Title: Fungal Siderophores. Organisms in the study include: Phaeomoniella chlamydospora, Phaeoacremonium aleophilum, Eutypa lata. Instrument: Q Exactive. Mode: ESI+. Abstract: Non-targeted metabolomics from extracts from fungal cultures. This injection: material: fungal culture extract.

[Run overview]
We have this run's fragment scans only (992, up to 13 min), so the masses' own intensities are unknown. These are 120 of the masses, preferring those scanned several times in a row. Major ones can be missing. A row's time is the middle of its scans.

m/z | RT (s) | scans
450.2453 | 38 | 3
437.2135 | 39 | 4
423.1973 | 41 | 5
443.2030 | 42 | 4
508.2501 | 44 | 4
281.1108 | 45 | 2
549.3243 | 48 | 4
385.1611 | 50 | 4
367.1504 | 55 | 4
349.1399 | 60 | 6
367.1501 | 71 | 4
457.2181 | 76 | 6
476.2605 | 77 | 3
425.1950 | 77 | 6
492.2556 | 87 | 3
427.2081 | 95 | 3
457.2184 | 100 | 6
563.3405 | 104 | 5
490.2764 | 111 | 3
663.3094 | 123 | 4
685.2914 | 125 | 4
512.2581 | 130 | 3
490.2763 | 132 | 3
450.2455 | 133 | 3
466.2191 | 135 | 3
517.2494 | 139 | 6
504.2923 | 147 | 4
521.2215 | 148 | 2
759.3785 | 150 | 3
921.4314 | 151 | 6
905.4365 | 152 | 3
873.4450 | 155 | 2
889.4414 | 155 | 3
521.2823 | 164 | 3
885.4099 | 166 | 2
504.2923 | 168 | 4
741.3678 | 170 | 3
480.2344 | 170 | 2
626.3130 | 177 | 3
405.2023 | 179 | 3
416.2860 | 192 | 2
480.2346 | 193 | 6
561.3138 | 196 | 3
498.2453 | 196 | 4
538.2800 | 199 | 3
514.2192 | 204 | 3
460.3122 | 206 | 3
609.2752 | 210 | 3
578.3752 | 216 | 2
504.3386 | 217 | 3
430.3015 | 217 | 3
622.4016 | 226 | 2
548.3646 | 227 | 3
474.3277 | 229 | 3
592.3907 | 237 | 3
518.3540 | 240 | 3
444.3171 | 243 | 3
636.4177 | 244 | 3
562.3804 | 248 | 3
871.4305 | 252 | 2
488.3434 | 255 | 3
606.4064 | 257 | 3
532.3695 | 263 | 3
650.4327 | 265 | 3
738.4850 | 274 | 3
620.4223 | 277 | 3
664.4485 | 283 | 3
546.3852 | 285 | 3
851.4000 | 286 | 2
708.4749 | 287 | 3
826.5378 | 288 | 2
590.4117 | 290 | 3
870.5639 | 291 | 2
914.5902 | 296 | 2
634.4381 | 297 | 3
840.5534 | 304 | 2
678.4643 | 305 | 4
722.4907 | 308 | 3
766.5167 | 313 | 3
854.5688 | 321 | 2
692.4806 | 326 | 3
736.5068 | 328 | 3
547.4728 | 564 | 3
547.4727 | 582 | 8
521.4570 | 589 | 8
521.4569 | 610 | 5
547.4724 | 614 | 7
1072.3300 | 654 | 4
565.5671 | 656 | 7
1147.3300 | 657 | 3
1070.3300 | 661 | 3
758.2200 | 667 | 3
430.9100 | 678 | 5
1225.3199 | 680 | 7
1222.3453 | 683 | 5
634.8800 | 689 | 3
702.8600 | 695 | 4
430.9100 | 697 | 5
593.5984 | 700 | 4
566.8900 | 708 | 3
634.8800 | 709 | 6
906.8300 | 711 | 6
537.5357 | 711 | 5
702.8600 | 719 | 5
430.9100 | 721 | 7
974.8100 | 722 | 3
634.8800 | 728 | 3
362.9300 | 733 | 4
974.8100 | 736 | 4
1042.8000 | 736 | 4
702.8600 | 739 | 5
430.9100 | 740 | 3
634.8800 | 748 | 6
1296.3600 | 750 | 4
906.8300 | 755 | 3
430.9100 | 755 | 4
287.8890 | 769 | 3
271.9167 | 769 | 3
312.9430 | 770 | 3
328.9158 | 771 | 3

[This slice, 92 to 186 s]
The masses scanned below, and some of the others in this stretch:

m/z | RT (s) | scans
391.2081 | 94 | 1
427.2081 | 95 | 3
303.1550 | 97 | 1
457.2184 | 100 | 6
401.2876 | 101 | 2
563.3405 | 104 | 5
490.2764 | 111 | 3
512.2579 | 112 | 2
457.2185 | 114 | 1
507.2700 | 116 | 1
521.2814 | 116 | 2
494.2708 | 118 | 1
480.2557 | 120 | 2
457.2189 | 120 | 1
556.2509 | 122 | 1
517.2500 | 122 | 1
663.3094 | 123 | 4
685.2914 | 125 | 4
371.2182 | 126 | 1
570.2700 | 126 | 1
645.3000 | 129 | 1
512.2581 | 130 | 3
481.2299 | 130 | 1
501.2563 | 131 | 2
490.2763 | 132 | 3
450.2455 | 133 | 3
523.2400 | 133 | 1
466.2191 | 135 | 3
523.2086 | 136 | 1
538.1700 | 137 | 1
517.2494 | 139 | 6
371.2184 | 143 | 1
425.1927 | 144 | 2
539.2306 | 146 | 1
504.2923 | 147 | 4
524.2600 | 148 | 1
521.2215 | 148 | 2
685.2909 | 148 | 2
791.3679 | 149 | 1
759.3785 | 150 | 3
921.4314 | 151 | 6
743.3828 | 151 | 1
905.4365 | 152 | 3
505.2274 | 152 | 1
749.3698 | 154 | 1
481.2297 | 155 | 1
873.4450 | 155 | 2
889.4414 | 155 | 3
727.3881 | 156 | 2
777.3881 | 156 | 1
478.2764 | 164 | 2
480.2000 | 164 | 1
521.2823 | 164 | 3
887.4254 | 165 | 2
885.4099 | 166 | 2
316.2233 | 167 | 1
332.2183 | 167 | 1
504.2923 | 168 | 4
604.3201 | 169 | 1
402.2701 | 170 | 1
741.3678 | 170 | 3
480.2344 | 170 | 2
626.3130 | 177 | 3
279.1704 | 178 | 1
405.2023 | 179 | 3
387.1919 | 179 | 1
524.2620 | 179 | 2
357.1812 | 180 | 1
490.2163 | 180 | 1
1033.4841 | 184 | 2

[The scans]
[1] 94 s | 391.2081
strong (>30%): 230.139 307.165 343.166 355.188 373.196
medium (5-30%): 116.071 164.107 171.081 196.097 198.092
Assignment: Ion C17H31N2O8+, likely [M+H]+ of C17H30N2O8; structure open. Likely class: Carboxylic acids and derivatives.
Structure candidates for C17H30N2O8 [M+H]+, most likely first:
CC(C)CC(NCC(=O)C(O)C(O)C(O)CO)C(=O)N1CCCC1C(=O)O (in silico), p=15%
not listed, p=85%
Assigned peaks:
m/z 116.071 C5H10NO2+
m/z 164.107 C10H14NO+
m/z 171.081 C12H11O+
m/z 196.097 C10H14NO3+
m/z 198.092 C13H12NO+
m/z 230.139 C11H20NO4+
m/z 307.165 C16H23N2O4+
m/z 355.188 C17H27N2O6+ (loss of 2 H2O)
m/z 373.196 C17H29N2O7+ (loss of H2O)

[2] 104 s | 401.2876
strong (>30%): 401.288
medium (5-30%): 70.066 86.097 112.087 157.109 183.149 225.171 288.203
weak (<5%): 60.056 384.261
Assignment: Ion formula C18H37N6O4+; adduct and structure open. Likely class: Polypeptides.
Assigned peaks:
m/z 70.066 C4H8N+
m/z 86.097 C5H12N+
m/z 112.087 C5H10N3+
m/z 157.109 C6H13N4O+
m/z 183.149 C10H19N2O+
m/z 225.171 C11H21N4O+
m/z 288.203 C12H26N5O3+
m/z 384.261 C18H34N5O4+ (loss of NH3)
m/z 401.288 C18H37N6O4+ precursor

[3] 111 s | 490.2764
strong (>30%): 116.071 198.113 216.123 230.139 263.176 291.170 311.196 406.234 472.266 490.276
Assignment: Ion C22H40N3O9+, likely [M+H]+ of C22H39N3O9; structure open. Likely class: Carboxylic acids and derivatives.
Assigned peaks:
m/z 116.071 C5H10NO2+
m/z 198.113 C10H16NO3+
m/z 216.123 C10H18NO4+
m/z 230.139 C11H20NO4+
m/z 263.176 C15H23N2O2+
m/z 311.196 C16H27N2O4+
m/z 406.234 C21H32N3O5+
m/z 472.266 C22H38N3O8+ (loss of H2O)
m/z 490.276 C22H40N3O9+ precursor

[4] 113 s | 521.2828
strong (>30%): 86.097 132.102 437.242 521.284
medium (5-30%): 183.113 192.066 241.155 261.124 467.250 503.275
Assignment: Precursor loses H2O to 503.275, 3 H2O to 467.250. Fragments with one fitting formula: 86.097 C5H12N+. Commonly read as 86.097 (leucine or isoleucine immonium), though other structures fit. Formula candidates: C27H41N2O8+, score 0.16.

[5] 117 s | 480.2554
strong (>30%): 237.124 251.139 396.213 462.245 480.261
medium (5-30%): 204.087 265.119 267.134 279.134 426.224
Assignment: Precursor loses H2O to 462.245, 3 H2O to 426.224. Formula candidates: C20H38N3O10+, score 0.21.

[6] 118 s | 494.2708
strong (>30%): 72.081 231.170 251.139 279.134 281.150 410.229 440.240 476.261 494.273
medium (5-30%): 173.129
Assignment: Precursor loses H2O to 476.261, 3 H2O to 440.240. Fragments with one fitting formula: 72.081 C4H10N+. Formula candidates: C24H41NNaO8+, score 0.47; C21H40N3O10+, score 0.09.

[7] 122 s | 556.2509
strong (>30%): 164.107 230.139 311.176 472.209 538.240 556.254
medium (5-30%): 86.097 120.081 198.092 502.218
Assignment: Precursor loses H2O to 538.240, 3 H2O to 502.218. Formula candidates: C30H39NO7P+, score 0.67; C28H39NNaO9+, score 0.19. Top candidate: [M+H]+ of C30H38NO7P. If C30H39NO7P+: fragments: 538.240 C30H37NO6P+, 311.176 C17H28O3P+, 230.139 C11H20NO4+, 198.092 C13H12NO+, 164.107 C10H14NO+, 120.081 C8H10N+, 86.097 C5H12N+.

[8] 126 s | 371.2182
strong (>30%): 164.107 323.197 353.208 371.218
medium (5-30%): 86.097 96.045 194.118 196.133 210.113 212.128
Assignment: Ion formula probably C18H31N2O6+.
Assigned peaks:
m/z 86.097 C5H12N+
m/z 96.045 C5H6NO+
m/z 164.107 C10H14NO+
m/z 194.118 C11H16NO2+
m/z 196.133 C11H18NO2+
m/z 210.113 C11H16NO3+
m/z 212.128 C11H18NO3+
m/z 323.197 C17H27N2O4+ (loss of CH4O2)
m/z 353.208 C18H29N2O5+ (loss of H2O)
m/z 371.218 C18H31N2O6+ precursor

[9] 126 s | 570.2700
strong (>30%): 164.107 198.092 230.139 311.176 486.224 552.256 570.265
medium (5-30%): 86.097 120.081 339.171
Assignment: Formula candidates: C31H40NO9+, score 0.60. Top candidate: [M+H]+ of C31H39NO9. If C31H40NO9+: peaks explained: 552.256 C31H38NO8+, 230.139 C11H20NO4+, 198.092 C13H12NO+, 164.107 C10H14NO+, 120.081 C8H10N+, 86.097 C5H12N+.

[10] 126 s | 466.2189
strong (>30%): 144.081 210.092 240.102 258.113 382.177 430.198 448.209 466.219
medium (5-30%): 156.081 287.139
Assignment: Ion C22H32N3O8+, likely [M+H]+ of C22H31N3O8; structure open. Likely class: Carboxylic acids and derivatives.
Assigned peaks:
m/z 144.081 C10H10N+
m/z 156.081 C11H10N+
m/z 210.092 C14H12NO+
m/z 240.102 C15H14NO2+
m/z 258.113 C15H16NO3+
m/z 287.139 C16H19N2O3+
m/z 382.177 C21H24N3O4+
m/z 430.198 C22H28N3O6+ (loss of 2 H2O)
m/z 448.209 C22H30N3O7+ (loss of H2O)
m/z 466.219 C22H32N3O8+ precursor

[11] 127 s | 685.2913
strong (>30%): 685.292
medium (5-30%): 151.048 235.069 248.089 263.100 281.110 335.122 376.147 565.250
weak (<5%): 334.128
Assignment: Ion C28H46N4NaO14+, likely [M+Na]+ of C28H46N4O14; structure open. This ion alone may not settle the call.

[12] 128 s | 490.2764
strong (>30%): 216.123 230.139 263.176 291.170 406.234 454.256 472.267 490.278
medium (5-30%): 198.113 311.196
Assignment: Ion C22H40N3O9+, likely [M+H]+ of C22H39N3O9; structure open.
Assigned peaks:
m/z 198.113 C10H16NO3+
m/z 216.123 C10H18NO4+
m/z 230.139 C11H20NO4+
m/z 263.176 C15H23N2O2+
m/z 311.196 C16H27N2O4+
m/z 406.234 C21H32N3O5+
m/z 454.256 C22H36N3O7+ (loss of 2 H2O)
m/z 472.267 C22H38N3O8+ (loss of H2O)
m/z 490.278 C22H40N3O9+ precursor

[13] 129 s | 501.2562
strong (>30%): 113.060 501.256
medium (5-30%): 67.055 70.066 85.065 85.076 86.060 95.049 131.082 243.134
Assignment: Ion formula probably C22H37N4O9+.
Assigned peaks:
m/z 67.055 C5H7+
m/z 70.066 C4H8N+
m/z 85.065 C5H9O+
m/z 85.076 C4H9N2+
m/z 86.060 C4H8NO+
m/z 95.049 C6H7O+
m/z 113.060 C6H9O2+
m/z 131.082 C5H11N2O2+
m/z 243.134 C11H19N2O4+
m/z 501.256 C22H37N4O9+ precursor

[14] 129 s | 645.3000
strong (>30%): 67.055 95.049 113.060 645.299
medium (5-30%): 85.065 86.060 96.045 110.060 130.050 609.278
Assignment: Ion formula probably C28H45N4O13+.
Assigned peaks:
m/z 67.055 C5H7+
m/z 85.065 C5H9O+
m/z 86.060 C4H8NO+
m/z 95.049 C6H7O+
m/z 96.045 C5H6NO+
m/z 110.060 C6H8NO+
m/z 113.060 C6H9O2+
m/z 130.050 C5H8NO3+
m/z 609.278 C28H41N4O11+ (loss of 2 H2O)
m/z 645.299 C28H45N4O13+ precursor

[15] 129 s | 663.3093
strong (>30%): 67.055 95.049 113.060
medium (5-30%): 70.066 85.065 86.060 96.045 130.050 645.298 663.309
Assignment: Appears at about the same time as scan 11, and together they fit one molecule, C28H46N4O14, as [M+Na]+ there and [M+H]+ here. That would make the ion C28H47N4O14+.
Assigned peaks:
m/z 67.055 C5H7+
m/z 70.066 C4H8N+
m/z 85.065 C5H9O+
m/z 86.060 C4H8NO+
m/z 95.049 C6H7O+
m/z 96.045 C5H6NO+
m/z 113.060 C6H9O2+
m/z 130.050 C5H8NO3+
m/z 645.298 C28H45N4O13+ (loss of H2O)
m/z 663.309 C28H47N4O14+ precursor

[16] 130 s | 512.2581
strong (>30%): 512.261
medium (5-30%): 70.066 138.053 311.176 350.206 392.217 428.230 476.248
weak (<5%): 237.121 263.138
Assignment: Elutes with scan 12, and together they fit one molecule, C22H39N3O9, as [M+H]+ there and [M+Na]+ here. That would make the ion C22H39N3NaO9+.
Assigned peaks:
m/z 70.066 C4H8N+
m/z 138.053 C5H9NNaO2+
m/z 311.176 C19H23N2O2+
m/z 350.206 C16H29N3NaO4+
m/z 512.261 C22H39N3NaO9+ precursor

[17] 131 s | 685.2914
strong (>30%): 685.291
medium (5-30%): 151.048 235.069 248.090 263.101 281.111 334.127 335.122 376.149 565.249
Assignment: Ion C28H46N4NaO14+, likely [M+Na]+ of C28H46N4O14; structure open. This ion alone may not settle the call.
Assigned peaks:
m/z 151.048 C5H8N2NaO2+
m/z 685.291 C28H46N4NaO14+ precursor

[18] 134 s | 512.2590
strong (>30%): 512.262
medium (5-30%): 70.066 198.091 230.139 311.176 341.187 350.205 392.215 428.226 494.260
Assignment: Appears at about the same time as scan 12, and together they fit one molecule, C22H39N3O9, as [M+H]+ there and [M+Na]+ here. So this ion is probably C22H39N3NaO9+.
Assigned peaks:
m/z 70.066 C4H8N+
m/z 198.091 C13H12NO+
m/z 311.176 C19H23N2O2+
m/z 341.187 C20H25N2O3+
m/z 350.205 C16H29N3NaO4+
m/z 512.262 C22H39N3NaO9+ precursor

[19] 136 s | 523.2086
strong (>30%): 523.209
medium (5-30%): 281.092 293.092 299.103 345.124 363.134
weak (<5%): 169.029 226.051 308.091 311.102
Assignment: Not annotated.

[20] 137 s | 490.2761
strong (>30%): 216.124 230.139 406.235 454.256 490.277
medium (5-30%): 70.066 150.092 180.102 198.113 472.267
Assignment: Ion C22H40N3O9+, likely [M+H]+ of C22H39N3O9; structure open. A better scan would help confirm this.
Assigned peaks:
m/z 70.066 C4H8N+
m/z 150.092 C9H12NO+
m/z 180.102 C10H14NO2+
m/z 198.113 C10H16NO3+
m/z 216.124 C10H18NO4+
m/z 230.139 C11H20NO4+
m/z 406.235 C21H32N3O5+
m/z 454.256 C22H36N3O7+ (loss of 2 H2O)
m/z 472.267 C22H38N3O8+ (loss of H2O)
m/z 490.277 C22H40N3O9+ precursor

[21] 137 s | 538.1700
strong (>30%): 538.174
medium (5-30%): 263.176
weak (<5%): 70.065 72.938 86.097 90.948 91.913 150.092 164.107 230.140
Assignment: Fragments with one fitting formula: 86.097 C5H12N+, 70.065 C4H8N+. Commonly read as 86.097 (leucine or isoleucine immonium), 70.065 (proline immonium), though other structures fit.

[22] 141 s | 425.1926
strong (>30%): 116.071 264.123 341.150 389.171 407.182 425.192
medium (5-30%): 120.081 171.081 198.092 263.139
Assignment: Ion C20H29N2O8+, likely [M+H]+ of C20H28N2O8; structure open.
Structure candidates for C20H28N2O8 [M+H]+, most likely first:
O=C(CNC(Cc1ccccc1)C(=O)N1CCCC1C(=O)O)C(O)C(O)C(O)CO (in silico), p=11%
O=C(O)C1CCCN1C(=O)C(Cc1ccccc1)NCC1(O)OC(CO)C(O)C1O (in silico), p=4%
not listed, p=85%
Assigned peaks:
m/z 116.071 C5H10NO2+
m/z 120.081 C8H10N+
m/z 171.081 C12H11O+
m/z 198.092 C13H12NO+
m/z 263.139 C14H19N2O3+
m/z 264.123 C14H18NO4+
m/z 341.150 C19H21N2O4+
m/z 389.171 C20H25N2O6+ (loss of 2 H2O)
m/z 407.182 C20H27N2O7+ (loss of H2O)
m/z 425.192 C20H29N2O8+ precursor

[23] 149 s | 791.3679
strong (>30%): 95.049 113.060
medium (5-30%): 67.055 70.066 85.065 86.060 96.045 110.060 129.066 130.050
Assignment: Fragments with one fitting formula: 130.050 C5H8NO3+, 86.060 C4H8NO+, 70.066 C4H8N+, 67.055 C5H7+.

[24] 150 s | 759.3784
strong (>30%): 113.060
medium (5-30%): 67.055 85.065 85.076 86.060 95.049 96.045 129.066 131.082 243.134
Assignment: Ion formula C33H55N6O14+; adduct and structure open. Likely class: Carboxylic acids and derivatives.
Assigned peaks:
m/z 67.055 C5H7+
m/z 85.065 C5H9O+
m/z 85.076 C4H9N2+
m/z 86.060 C4H8NO+
m/z 95.049 C6H7O+
m/z 96.045 C5H6NO+
m/z 113.060 C6H9O2+
m/z 129.066 C5H9N2O2+
m/z 131.082 C5H11N2O2+

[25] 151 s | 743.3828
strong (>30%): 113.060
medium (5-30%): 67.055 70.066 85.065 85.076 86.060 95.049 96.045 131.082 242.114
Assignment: Ion formula C33H55N6O13+; adduct and structure open. Likely class: Carboxylic acids and derivatives.
Assigned peaks:
m/z 67.055 C5H7+
m/z 70.066 C4H8N+
m/z 85.065 C5H9O+
m/z 85.076 C4H9N2+
m/z 86.060 C4H8NO+
m/z 95.049 C6H7O+
m/z 96.045 C5H6NO+
m/z 113.060 C6H9O2+
m/z 131.082 C5H11N2O2+
m/z 242.114 C10H16N3O4+

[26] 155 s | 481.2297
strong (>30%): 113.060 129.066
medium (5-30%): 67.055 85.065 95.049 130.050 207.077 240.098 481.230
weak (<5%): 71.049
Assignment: Ion formula probably C22H33N4O8+. This ion alone may not settle the call.
Assigned peaks:
m/z 67.055 C5H7+
m/z 71.049 C4H7O+
m/z 85.065 C5H9O+
m/z 95.049 C6H7O+
m/z 113.060 C6H9O2+
m/z 129.066 C5H9N2O2+
m/z 130.050 C5H8NO3+
m/z 207.077 C10H11N2O3+
m/z 240.098 C10H14N3O4+
m/z 481.230 C22H33N4O8+ precursor

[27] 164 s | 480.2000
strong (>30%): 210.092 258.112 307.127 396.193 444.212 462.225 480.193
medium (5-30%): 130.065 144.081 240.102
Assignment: Fragments with one fitting formula: 144.081 C10H10N+, 130.065 C9H8N+. Commonly read as 130.065 (indole methylene), though other structures fit.

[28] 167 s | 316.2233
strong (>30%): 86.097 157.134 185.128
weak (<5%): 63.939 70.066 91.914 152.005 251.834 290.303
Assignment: Ion C15H30N3O4+, likely [M+H]+ of C15H29N3O4; structure open.
Structure candidates for C15H29N3O4 [M+H]+, most likely first:
Ala-Ile-Ile, CCC(C)C(NC(=O)C(NC(=O)C(C)N)C(C)CC)C(=O)O, p=8%
Ala-Ile-Leu, CCC(C)C(NC(=O)C(C)N)C(=O)NC(CC(C)C)C(=O)O, p=6%
Ala-Leu-Ile, CCC(C)C(NC(=O)C(CC(C)C)NC(=O)C(C)N)C(=O)O, p=5%
Ala-Leu-Leu, CC(C)CC(NC(=O)C(CC(C)C)NC(=O)C(C)N)C(=O)O, p=3%
not listed, p=78%
Assigned peaks:
m/z 70.066 C4H8N+
m/z 86.097 C5H12N+
m/z 157.134 C8H17N2O+
m/z 185.128 C9H17N2O2+

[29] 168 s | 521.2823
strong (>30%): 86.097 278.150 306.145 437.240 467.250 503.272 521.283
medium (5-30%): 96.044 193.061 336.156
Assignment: Precursor loses H2O to 503.272, 3 H2O to 467.250. Fragments with one fitting formula: 86.097 C5H12N+. Commonly read as 86.097 (leucine or isoleucine immonium), though other structures fit. Formula candidates: C27H41N2O8+, score 0.11.

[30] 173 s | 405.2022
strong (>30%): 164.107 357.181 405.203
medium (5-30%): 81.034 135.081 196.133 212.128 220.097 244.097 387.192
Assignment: Ion formula C21H29N2O6+; adduct and structure open. Likely class: Carboxylic acids and derivatives.
Assigned peaks:
m/z 81.034 C5H5O+
m/z 135.081 C9H11O+
m/z 164.107 C10H14NO+
m/z 196.133 C11H18NO2+
m/z 212.128 C11H18NO3+
m/z 220.097 C12H14NO3+
m/z 244.097 C14H14NO3+
m/z 357.181 C20H25N2O4+ (loss of CH4O2)
m/z 387.192 C21H27N2O5+ (loss of H2O)
m/z 405.203 C21H29N2O6+ precursor

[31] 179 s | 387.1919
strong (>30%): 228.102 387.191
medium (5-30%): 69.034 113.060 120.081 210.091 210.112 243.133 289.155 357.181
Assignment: Ion C21H27N2O5+, likely [M+H]+ of C21H26N2O5; structure open.
Assigned peaks:
m/z 69.034 C4H5O+
m/z 113.060 C6H9O2+
m/z 120.081 C8H10N+
m/z 210.091 C14H12NO+
m/z 210.112 C11H16NO3+
m/z 228.102 C14H14NO2+
m/z 243.133 C11H19N2O4+
m/z 289.155 C16H21N2O3+ (loss of C5H6O2)
m/z 357.181 C20H25N2O4+ (loss of CH2O)
m/z 387.191 C21H27N2O5+ precursor

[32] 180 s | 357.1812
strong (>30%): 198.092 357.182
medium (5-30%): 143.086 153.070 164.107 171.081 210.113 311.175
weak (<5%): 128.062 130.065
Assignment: Ion C20H25N2O4+, likely [M+H]+ of C20H24N2O4; structure open. Likely class: Carboxylic acids and derivatives.
Assigned peaks:
m/z 130.065 C9H8N+
m/z 143.086 C11H11+
m/z 153.070 C12H9+
m/z 164.107 C10H14NO+
m/z 171.081 C12H11O+
m/z 198.092 C13H12NO+
m/z 210.113 C11H16NO3+
m/z 311.175 C19H23N2O2+ (loss of CH2O2)
m/z 357.182 C20H25N2O4+ precursor

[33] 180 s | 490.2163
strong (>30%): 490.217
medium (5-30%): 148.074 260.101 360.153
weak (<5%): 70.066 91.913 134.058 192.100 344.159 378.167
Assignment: Precursor loses C6H10O4 to 344.159. Fragments with one fitting formula: 70.066 C4H8N+. Commonly read as 70.066 (proline immonium), though other structures fit.

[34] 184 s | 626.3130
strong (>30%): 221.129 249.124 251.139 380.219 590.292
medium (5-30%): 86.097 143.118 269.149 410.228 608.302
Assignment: Ion formula probably C27H49KN5O9+. This ion alone may not settle the call.
Assigned peaks:
m/z 86.097 C5H12N+
m/z 143.118 C7H15N2O+
m/z 590.292 C27H45KN5O7+ (loss of 2 H2O)
m/z 608.302 C27H47KN5O8+ (loss of H2O)

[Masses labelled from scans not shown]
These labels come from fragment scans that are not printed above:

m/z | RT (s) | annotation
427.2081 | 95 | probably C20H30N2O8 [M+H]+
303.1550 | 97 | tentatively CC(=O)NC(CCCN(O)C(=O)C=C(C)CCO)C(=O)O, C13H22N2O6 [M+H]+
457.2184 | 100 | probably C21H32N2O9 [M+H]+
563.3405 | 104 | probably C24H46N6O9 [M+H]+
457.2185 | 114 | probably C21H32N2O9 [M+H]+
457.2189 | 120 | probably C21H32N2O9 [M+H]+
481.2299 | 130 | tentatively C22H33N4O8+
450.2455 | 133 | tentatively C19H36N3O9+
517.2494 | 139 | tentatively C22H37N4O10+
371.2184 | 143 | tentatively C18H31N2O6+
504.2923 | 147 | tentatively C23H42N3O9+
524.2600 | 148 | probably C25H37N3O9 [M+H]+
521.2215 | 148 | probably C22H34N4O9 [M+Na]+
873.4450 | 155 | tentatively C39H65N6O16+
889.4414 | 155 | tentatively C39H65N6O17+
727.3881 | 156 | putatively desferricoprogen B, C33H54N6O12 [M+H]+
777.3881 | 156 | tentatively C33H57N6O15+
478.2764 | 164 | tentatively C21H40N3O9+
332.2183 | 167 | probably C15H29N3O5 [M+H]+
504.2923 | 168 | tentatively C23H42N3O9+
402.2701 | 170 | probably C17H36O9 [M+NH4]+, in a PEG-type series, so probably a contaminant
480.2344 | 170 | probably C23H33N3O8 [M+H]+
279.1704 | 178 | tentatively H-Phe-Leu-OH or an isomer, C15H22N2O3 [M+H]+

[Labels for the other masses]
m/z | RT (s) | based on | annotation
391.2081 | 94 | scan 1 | probably C17H30N2O8 [M+H]+
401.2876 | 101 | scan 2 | C18H37N6O4+
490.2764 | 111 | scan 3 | probably C22H39N3O9 [M+H]+
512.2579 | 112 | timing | probably [M+Na]+ of the molecule that gives 490.2764 (C22H39N3O9)
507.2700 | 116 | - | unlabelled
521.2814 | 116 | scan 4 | unlabelled
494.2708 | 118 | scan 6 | unlabelled
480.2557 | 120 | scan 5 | unlabelled
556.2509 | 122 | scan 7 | unlabelled
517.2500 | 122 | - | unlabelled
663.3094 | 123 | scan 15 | probably C28H46N4O14 [M+H]+
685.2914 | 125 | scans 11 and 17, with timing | probably [M+Na]+ of the molecule that gives 663.3094 (C28H46N4O14)
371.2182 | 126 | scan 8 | tentatively C18H31N2O6+
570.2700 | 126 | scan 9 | unlabelled
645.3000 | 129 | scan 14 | tentatively C28H45N4O13+
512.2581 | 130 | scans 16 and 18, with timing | probably [M+Na]+ of the molecule that gives 490.2763 (C22H39N3O9)
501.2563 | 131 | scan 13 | tentatively C22H37N4O9+
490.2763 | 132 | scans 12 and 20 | probably C22H39N3O9 [M+H]+
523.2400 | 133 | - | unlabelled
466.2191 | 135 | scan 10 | probably C22H31N3O8 [M+H]+
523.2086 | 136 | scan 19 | unlabelled
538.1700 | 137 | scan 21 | unlabelled
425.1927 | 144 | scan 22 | probably C20H28N2O8 [M+H]+
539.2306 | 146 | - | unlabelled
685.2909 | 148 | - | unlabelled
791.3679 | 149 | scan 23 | unlabelled
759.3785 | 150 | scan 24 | C33H55N6O14+
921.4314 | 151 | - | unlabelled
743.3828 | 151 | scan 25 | C33H55N6O13+
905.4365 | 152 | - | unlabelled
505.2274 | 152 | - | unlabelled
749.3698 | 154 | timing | probably [M+Na]+ of the molecule that gives 727.3881 (putatively desferricoprogen B)
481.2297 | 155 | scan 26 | tentatively C22H33N4O8+
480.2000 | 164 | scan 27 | unlabelled
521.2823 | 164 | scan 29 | unlabelled
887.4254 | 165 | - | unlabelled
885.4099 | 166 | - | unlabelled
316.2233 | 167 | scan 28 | probably C15H29N3O4 [M+H]+
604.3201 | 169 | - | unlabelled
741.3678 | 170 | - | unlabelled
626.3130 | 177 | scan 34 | tentatively C27H49KN5O9+
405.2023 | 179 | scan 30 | C21H29N2O6+
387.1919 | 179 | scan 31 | probably C21H26N2O5 [M+H]+
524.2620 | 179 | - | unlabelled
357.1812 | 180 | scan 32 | probably C20H24N2O4 [M+H]+
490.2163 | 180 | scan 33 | unlabelled
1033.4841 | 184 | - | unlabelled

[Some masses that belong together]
- At 111 s, 2 masses probably come from one molecule, C22H39N3O9: 490.2764 [M+H]+ and 512.2579 [M+Na]+.
- At 123 s, 2 masses probably come from one molecule, C28H46N4O14: 663.3094 [M+H]+ and 685.2914 [M+Na]+.
- At 132 s, 2 masses probably come from one molecule, C22H39N3O9: 490.2763 [M+H]+ and 512.2581 [M+Na]+.
- At 156 s, 2 masses probably come from one molecule, putatively desferricoprogen B (C33H54N6O12): 727.3881 [M+H]+ and 749.3698 [M+Na]+.